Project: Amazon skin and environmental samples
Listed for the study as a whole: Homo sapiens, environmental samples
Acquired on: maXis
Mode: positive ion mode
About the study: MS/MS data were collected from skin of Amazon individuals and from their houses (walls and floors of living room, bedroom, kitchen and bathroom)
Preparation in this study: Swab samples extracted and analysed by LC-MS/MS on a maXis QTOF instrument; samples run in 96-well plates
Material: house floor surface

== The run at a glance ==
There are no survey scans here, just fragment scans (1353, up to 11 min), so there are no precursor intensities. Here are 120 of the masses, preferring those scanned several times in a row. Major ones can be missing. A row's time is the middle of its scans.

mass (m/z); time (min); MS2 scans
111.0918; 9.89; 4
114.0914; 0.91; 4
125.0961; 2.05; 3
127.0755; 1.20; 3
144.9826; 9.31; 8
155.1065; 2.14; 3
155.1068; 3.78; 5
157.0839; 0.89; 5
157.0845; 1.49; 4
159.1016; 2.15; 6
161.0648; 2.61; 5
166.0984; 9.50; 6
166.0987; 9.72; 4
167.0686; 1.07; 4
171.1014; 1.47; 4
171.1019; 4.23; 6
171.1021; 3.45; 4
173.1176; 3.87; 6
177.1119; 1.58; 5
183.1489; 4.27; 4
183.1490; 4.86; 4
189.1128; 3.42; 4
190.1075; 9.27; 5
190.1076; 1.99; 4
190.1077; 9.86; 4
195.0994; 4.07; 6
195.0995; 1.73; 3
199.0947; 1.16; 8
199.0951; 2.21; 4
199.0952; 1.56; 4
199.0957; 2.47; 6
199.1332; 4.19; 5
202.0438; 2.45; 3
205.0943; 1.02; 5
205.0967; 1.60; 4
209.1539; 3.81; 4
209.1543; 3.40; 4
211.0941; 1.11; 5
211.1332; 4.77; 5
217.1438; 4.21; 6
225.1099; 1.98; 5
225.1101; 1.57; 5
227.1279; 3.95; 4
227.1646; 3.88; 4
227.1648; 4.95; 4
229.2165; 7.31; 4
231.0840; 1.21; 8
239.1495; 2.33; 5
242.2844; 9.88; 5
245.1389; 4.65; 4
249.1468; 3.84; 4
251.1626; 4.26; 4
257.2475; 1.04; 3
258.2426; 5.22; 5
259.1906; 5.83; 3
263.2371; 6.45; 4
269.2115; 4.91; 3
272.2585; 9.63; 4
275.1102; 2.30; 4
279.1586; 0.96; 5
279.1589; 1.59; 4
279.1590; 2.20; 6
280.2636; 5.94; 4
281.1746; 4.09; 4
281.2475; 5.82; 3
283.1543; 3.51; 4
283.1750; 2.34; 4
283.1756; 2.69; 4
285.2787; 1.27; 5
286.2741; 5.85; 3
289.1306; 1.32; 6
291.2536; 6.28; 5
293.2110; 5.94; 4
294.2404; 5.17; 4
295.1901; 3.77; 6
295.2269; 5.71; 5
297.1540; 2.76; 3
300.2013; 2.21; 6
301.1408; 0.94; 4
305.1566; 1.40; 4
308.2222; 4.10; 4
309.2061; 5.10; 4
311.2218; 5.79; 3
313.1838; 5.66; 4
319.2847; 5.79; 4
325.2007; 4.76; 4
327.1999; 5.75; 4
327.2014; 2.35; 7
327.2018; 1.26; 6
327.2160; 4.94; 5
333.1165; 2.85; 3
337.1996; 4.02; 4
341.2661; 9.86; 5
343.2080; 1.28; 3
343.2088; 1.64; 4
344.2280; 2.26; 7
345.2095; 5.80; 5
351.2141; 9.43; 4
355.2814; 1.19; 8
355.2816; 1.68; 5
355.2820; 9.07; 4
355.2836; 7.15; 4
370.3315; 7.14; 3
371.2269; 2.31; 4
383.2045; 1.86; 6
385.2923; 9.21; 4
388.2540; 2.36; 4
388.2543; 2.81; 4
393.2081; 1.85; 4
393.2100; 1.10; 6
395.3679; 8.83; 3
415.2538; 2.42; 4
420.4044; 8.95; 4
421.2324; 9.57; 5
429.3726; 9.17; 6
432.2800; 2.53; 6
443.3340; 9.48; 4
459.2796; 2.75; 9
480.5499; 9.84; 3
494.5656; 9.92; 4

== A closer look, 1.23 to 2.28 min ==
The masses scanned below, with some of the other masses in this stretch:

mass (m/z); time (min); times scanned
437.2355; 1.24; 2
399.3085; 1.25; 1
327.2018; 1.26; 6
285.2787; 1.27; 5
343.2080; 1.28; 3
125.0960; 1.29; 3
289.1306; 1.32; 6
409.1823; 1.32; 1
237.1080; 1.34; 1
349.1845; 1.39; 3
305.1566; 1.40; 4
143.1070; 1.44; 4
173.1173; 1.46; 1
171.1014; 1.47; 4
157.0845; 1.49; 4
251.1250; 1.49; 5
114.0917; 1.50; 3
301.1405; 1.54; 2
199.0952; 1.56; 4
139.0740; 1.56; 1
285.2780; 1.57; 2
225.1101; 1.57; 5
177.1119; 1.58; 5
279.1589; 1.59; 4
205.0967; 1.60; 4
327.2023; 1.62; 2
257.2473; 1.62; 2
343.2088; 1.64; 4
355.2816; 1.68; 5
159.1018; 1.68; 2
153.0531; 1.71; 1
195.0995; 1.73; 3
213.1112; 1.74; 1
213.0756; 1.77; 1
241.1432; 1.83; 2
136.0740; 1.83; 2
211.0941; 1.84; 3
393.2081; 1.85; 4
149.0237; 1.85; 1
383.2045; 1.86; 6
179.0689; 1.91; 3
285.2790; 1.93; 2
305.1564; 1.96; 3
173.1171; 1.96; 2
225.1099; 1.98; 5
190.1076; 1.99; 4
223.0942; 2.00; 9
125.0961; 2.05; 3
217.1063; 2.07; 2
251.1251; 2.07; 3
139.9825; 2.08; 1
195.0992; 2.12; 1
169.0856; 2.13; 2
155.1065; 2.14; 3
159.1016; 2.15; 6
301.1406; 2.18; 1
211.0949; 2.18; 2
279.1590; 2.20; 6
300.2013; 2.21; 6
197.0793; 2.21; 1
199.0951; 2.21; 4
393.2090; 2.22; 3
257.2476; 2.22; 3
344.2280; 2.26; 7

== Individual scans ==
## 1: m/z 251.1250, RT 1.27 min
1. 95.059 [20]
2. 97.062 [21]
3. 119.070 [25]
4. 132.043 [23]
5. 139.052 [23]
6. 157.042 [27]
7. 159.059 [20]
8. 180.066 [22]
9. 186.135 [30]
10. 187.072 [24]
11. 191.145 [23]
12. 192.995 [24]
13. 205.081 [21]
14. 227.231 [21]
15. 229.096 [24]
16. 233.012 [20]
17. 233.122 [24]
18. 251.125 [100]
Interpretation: Ion formula probably C12H20NaO4+. This scan alone may not settle the call. Some main peaks are unassigned, so the spectrum may be mixed.

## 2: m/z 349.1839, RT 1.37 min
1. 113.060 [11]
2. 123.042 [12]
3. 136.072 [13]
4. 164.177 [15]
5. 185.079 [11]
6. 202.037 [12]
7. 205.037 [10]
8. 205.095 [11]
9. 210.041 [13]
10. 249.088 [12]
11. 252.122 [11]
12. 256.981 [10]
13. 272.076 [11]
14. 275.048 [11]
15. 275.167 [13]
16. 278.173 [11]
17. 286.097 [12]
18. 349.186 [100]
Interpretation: Ion formula probably C14H30NaO8+. Another ion of the same compound would help confirm this.

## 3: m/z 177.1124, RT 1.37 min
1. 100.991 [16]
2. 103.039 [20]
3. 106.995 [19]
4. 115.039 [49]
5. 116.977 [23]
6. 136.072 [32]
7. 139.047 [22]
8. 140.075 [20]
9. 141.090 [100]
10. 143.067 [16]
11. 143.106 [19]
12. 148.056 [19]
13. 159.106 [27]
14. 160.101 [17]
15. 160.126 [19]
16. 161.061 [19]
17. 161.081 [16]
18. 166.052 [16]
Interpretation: Composition C8H17O4+; not identified further. Some main peaks are unassigned, so the spectrum may be mixed.

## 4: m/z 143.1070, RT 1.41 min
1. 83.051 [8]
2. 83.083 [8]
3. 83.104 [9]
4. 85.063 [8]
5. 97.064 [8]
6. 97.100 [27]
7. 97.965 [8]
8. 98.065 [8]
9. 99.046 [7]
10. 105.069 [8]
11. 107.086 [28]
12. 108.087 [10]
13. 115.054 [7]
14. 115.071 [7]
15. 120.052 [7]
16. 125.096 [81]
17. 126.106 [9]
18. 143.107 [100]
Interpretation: Tentatively gamma-Octanolactone, CCCCC1CCC(=O)O1 or a related isomer (C8H14O2, [M+H]+). Confidence 0.61.
Assigned peaks: 143.107: C8H15O2+ (precursor); 125.096: C8H13O+ (loss of H2O); 107.086: C8H11+ (loss of 2 H2O); 97.100: C7H13+ (loss of CH2O2); 97.064: C6H9O+ (loss of C2H6O)
Ranked candidates for C8H14O2 [M+H]+: gamma-Octanolactone, CCCCC1CCC(=O)O1: 0.12; CCCC1CCCC(=O)O1: 0.12; 4,6-dimethyloxepan-2-one, CC1COC(=O)CC(C)C1: 0.09; something else: 0.67

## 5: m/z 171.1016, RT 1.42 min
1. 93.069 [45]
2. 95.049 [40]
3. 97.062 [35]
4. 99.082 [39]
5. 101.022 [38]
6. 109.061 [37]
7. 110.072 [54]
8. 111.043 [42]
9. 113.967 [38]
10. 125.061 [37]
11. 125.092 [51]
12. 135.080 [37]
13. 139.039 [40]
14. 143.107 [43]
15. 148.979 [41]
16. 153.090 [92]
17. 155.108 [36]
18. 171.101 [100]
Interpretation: Likely formula C9H14O3 ([M+H]+, ion C9H15O3+).

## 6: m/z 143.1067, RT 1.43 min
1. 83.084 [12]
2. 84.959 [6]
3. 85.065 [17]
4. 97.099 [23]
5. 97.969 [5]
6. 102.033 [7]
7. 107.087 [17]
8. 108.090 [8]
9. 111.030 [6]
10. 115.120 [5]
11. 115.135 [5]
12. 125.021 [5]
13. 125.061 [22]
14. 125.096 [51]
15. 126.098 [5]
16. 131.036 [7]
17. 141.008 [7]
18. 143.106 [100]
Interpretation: Composition C8H15O2+; not identified further. This scan alone may not settle the call.

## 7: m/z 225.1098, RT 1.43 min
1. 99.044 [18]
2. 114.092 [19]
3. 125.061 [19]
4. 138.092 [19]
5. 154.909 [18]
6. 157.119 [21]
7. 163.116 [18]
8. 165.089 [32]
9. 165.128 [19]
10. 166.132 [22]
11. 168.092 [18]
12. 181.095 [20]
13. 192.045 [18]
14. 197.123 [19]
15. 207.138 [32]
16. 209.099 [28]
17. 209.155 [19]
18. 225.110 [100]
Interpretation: Ion formula probably C10H18NaO4+. The call may need more than this one scan. Some main peaks are unassigned, so the spectrum may be mixed.

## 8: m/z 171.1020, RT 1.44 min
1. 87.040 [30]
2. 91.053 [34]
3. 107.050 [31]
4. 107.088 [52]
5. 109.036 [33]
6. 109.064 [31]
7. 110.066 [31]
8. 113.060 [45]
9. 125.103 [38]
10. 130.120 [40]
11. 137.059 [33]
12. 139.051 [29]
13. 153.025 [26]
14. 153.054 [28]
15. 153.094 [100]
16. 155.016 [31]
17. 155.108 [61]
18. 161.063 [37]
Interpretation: Likely formula C9H14O3 ([M+H]+, ion C9H15O3+).

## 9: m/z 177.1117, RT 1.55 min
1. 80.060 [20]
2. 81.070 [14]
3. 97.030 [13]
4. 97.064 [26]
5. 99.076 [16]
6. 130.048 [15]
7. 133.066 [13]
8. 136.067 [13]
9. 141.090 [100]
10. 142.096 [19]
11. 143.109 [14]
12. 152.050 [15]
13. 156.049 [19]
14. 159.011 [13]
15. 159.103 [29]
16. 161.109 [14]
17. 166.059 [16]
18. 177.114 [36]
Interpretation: Ion formula probably C8H17O4+. Some main peaks are unassigned, so the spectrum may be mixed.

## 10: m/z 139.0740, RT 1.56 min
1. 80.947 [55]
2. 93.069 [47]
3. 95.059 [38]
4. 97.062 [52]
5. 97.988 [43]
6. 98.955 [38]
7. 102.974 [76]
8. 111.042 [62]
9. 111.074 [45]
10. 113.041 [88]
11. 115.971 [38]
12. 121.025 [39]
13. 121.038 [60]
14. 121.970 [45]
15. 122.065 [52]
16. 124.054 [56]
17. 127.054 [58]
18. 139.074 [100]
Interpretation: Precursor loses C2H4 to 111.042, CH2O2 to 93.069. No confident formula. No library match.

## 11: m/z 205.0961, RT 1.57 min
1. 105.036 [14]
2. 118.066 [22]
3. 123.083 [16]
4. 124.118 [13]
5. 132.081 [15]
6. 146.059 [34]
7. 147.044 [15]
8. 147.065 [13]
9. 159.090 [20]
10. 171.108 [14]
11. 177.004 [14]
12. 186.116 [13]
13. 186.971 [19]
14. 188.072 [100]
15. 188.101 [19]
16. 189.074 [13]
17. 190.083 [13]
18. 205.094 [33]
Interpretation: Composition C11H13N2O2+; not identified further. This scan alone may not settle the call.

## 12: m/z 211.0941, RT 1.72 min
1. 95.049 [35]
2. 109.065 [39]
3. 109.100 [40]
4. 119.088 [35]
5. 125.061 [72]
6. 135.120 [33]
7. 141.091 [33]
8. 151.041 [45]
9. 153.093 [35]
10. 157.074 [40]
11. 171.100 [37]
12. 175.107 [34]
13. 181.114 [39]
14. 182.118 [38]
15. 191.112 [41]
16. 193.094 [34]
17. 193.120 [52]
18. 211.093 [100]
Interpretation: Ion formula probably C9H16NaO4+. The call may need more than this one scan. Some main peaks are unassigned, so the spectrum may be mixed.

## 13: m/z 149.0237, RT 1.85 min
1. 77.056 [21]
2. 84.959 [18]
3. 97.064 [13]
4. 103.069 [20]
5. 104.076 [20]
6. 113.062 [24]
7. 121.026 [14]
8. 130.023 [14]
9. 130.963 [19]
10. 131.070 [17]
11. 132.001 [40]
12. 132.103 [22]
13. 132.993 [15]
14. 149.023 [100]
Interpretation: Ion formula probably C8H5O3+. This scan alone may not settle the call.

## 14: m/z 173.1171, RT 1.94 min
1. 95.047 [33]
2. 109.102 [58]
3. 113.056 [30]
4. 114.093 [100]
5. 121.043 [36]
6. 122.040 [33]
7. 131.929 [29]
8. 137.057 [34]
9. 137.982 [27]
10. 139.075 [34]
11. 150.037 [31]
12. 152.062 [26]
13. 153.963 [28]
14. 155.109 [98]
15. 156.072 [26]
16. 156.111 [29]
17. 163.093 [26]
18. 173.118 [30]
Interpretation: Ion formula probably C9H17O3+. Some main peaks are unassigned, so the spectrum may be mixed.

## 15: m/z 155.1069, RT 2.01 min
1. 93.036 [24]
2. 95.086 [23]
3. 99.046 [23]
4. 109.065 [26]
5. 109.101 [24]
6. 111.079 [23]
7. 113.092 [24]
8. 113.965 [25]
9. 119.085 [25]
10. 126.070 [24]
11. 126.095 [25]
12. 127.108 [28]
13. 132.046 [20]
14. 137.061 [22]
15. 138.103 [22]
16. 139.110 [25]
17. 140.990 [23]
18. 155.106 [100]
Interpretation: Composition C9H15O2+; not identified further.

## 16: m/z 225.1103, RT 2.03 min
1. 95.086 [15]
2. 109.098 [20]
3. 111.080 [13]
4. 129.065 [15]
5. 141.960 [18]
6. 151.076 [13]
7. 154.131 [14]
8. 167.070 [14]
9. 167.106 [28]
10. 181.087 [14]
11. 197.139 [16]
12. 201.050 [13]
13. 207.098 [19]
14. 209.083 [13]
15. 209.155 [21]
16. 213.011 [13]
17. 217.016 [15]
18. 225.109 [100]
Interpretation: Ion formula probably C10H18NaO4+.

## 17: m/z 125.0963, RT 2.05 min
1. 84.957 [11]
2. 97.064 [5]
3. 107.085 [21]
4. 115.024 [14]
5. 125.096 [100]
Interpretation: Likely formula C8H12O ([M+H]+, ion C8H13O+). Confidence 0.75.
Assigned peaks: 125.096: C8H13O+ (precursor); 107.085: C8H11+ (loss of H2O); 97.064: C6H9O+ (loss of C2H4)
Ranked candidates for C8H12O [M+H]+: 2,5-bis(ethenyl)oxolane, C=CC1CCC(C=C)O1: 0.04; 2,3-Dimethyl-2-cyclohexen-1-one, CC1=C(C)C(=O)CCC1: 0.04; 2,4-bis(ethenyl)oxolane, C=CC1COC(C=C)C1: 0.03; something else: 0.89

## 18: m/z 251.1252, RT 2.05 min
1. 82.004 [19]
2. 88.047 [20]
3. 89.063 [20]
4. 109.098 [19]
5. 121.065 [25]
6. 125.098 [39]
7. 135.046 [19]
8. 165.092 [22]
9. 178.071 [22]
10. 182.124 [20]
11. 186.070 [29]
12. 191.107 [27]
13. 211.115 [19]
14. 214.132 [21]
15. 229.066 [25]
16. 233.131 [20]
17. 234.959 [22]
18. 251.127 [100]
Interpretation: Ion formula probably C12H20NaO4+. Some main peaks are unassigned, so the spectrum may be mixed.

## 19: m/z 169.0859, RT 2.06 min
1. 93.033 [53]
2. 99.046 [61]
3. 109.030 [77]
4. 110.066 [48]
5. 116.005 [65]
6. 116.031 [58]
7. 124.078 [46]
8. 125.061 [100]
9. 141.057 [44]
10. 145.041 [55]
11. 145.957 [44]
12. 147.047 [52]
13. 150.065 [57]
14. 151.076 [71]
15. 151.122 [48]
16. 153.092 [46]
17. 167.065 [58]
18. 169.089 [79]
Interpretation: Likely formula C9H12O3 ([M+H]+, ion C9H13O3+). Some main peaks are unassigned, so the spectrum may be mixed.

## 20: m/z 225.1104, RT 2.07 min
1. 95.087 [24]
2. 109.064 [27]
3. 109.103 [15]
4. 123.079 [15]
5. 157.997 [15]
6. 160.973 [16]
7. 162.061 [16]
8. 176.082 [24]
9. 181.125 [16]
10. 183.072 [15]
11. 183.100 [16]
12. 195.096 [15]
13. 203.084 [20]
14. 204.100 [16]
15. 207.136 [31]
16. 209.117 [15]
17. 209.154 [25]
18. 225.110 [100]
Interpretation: Ion formula probably C10H18NaO4+. This scan alone may not settle the call.

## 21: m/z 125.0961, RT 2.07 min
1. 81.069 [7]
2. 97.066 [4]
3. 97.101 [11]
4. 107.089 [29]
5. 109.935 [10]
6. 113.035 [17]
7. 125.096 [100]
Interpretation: Likely formula C8H12O ([M+H]+, ion C8H13O+).

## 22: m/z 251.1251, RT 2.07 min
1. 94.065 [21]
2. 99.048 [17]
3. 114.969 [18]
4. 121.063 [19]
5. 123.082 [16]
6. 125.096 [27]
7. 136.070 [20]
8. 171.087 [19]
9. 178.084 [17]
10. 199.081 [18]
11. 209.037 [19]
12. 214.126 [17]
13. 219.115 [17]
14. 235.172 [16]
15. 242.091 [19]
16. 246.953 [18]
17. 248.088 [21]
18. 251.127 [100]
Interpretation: Ion formula probably C12H20NaO4+. This scan alone may not settle the call. Some main peaks are unassigned, so the spectrum may be mixed.

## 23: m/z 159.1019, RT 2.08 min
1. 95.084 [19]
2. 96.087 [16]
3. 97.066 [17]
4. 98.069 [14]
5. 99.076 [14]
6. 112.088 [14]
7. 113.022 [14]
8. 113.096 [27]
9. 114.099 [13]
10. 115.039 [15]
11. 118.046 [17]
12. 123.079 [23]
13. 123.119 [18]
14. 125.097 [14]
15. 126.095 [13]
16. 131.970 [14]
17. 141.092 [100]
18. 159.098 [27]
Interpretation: Composition C8H15O3+; not identified further.

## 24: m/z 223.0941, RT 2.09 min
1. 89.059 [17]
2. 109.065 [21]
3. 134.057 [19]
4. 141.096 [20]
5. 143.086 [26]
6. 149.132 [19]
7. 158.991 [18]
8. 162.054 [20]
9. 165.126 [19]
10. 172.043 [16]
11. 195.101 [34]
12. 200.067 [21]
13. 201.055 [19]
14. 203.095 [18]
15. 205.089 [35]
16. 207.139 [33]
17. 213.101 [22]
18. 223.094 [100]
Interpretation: Ion formula probably C10H16NaO4+. This scan alone may not settle the call. Some main peaks are unassigned, so the spectrum may be mixed.

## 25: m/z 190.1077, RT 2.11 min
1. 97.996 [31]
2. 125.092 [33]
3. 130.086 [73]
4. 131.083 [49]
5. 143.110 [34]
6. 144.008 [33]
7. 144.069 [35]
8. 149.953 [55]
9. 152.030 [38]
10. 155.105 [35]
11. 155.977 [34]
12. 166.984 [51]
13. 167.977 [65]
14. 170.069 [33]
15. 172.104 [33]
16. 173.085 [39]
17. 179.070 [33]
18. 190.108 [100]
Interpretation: Composition C8H16NO4+; not identified further. Some main peaks are unassigned, so the spectrum may be mixed.

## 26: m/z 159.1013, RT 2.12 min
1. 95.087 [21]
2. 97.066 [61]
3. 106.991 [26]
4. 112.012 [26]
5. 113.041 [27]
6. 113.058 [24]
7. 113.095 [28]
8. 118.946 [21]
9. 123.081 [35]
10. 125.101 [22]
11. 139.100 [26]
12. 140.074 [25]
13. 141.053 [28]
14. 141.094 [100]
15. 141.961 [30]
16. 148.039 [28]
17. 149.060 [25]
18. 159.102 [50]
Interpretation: Ion formula probably C8H15O3+.

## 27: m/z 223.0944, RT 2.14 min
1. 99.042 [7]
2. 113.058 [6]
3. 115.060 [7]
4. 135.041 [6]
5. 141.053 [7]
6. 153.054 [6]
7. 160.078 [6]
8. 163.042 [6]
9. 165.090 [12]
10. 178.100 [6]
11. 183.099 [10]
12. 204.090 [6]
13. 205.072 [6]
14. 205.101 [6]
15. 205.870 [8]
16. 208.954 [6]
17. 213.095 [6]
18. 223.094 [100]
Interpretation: Ion formula probably C10H16NaO4+.

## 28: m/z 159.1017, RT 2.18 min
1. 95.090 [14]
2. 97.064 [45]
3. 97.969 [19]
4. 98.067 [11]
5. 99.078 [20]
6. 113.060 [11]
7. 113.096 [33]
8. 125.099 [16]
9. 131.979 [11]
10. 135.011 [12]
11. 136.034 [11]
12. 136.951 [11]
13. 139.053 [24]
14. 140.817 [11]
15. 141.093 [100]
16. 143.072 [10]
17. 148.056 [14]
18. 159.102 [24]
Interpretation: Composition C8H15O3+; not identified further.

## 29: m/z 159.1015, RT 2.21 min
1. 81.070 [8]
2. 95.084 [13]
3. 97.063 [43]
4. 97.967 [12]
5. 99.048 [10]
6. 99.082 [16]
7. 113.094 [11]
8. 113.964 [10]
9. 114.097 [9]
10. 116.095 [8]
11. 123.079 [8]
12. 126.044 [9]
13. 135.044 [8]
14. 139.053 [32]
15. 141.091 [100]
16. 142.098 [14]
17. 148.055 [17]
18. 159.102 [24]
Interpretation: Composition C8H15O3+; not identified further. This scan alone may not settle the call.

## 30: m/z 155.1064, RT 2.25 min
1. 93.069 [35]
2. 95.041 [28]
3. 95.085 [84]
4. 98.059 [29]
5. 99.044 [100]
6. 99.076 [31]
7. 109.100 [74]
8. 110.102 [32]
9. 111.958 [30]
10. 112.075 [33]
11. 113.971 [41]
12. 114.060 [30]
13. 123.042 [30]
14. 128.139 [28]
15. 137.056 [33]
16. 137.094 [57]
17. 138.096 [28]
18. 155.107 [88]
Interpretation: Composition C9H15O2+; not identified further.

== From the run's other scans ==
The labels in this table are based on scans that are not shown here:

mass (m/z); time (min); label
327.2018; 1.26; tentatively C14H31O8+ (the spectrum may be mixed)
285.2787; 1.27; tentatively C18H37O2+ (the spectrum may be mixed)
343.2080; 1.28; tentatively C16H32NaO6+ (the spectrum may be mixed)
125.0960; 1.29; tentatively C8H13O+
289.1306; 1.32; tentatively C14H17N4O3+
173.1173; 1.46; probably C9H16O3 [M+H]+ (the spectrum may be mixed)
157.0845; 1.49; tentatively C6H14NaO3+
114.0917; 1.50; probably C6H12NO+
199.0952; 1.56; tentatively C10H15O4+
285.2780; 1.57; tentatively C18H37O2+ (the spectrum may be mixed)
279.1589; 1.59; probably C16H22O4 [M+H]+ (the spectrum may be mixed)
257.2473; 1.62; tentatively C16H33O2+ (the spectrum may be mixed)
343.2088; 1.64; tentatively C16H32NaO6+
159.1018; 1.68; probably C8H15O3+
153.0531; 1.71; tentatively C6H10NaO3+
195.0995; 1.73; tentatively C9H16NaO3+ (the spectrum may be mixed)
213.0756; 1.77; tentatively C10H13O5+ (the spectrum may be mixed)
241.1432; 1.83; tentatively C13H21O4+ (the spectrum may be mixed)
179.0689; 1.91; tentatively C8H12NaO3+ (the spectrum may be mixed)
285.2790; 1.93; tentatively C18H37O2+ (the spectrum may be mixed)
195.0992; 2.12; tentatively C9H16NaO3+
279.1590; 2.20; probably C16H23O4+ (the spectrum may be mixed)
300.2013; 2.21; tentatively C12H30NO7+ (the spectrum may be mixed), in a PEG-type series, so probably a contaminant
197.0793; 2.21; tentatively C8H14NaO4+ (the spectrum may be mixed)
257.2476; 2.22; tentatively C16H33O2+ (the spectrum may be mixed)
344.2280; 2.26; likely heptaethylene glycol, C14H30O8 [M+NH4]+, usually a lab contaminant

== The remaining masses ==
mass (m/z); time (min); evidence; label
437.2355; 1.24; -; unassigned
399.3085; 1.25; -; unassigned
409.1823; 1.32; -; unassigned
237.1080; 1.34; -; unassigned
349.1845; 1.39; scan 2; tentatively C14H30NaO8+
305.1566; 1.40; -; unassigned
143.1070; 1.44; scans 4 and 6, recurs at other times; tentatively gamma-Octanolactone or an isomer, C8H14O2 [M+H]+ (perhaps background, or a peak's tail)
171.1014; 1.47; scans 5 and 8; probably C9H14O3 [M+H]+
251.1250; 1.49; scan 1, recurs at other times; tentatively C12H20NaO4+ (the spectrum may be mixed) (perhaps background, or a peak's tail)
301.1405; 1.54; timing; probably [M+Na]+ of the molecule that gives 279.1589 (C16H22O4)
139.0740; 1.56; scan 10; unassigned
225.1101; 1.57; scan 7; tentatively C10H18NaO4+ (the spectrum may be mixed)
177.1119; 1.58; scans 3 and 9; probably C8H17O4+ (the spectrum may be mixed)
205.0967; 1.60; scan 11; probably C11H13N2O2+
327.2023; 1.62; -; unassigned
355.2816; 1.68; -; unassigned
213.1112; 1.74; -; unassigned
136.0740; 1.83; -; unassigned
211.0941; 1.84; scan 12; tentatively C9H16NaO4+ (the spectrum may be mixed)
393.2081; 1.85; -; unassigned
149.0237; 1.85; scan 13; tentatively C8H5O3+
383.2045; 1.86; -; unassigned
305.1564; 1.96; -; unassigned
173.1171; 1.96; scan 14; tentatively C9H17O3+ (the spectrum may be mixed)
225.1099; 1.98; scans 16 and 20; tentatively C10H18NaO4+
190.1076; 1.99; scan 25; probably C8H16NO4+ (the spectrum may be mixed)
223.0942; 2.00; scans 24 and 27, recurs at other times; tentatively C10H16NaO4+ (the spectrum may be mixed) (perhaps background, or a peak's tail)
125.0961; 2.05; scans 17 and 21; probably C8H12O [M+H]+
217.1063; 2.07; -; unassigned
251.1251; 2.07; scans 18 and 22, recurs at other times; tentatively C12H20NaO4+ (the spectrum may be mixed) (perhaps background, or a peak's tail)
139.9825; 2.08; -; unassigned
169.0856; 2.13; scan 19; probably C9H12O3 [M+H]+ (the spectrum may be mixed)
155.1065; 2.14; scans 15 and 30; probably C9H15O2+
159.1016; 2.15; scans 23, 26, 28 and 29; probably C8H15O3+
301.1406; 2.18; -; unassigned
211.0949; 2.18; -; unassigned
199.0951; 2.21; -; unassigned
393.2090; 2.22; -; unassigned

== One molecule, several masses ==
- At 1.59 min, 2 masses probably come from one molecule, C16H22O4: 279.1589 [M+H]+ and 301.1405 [M+Na]+.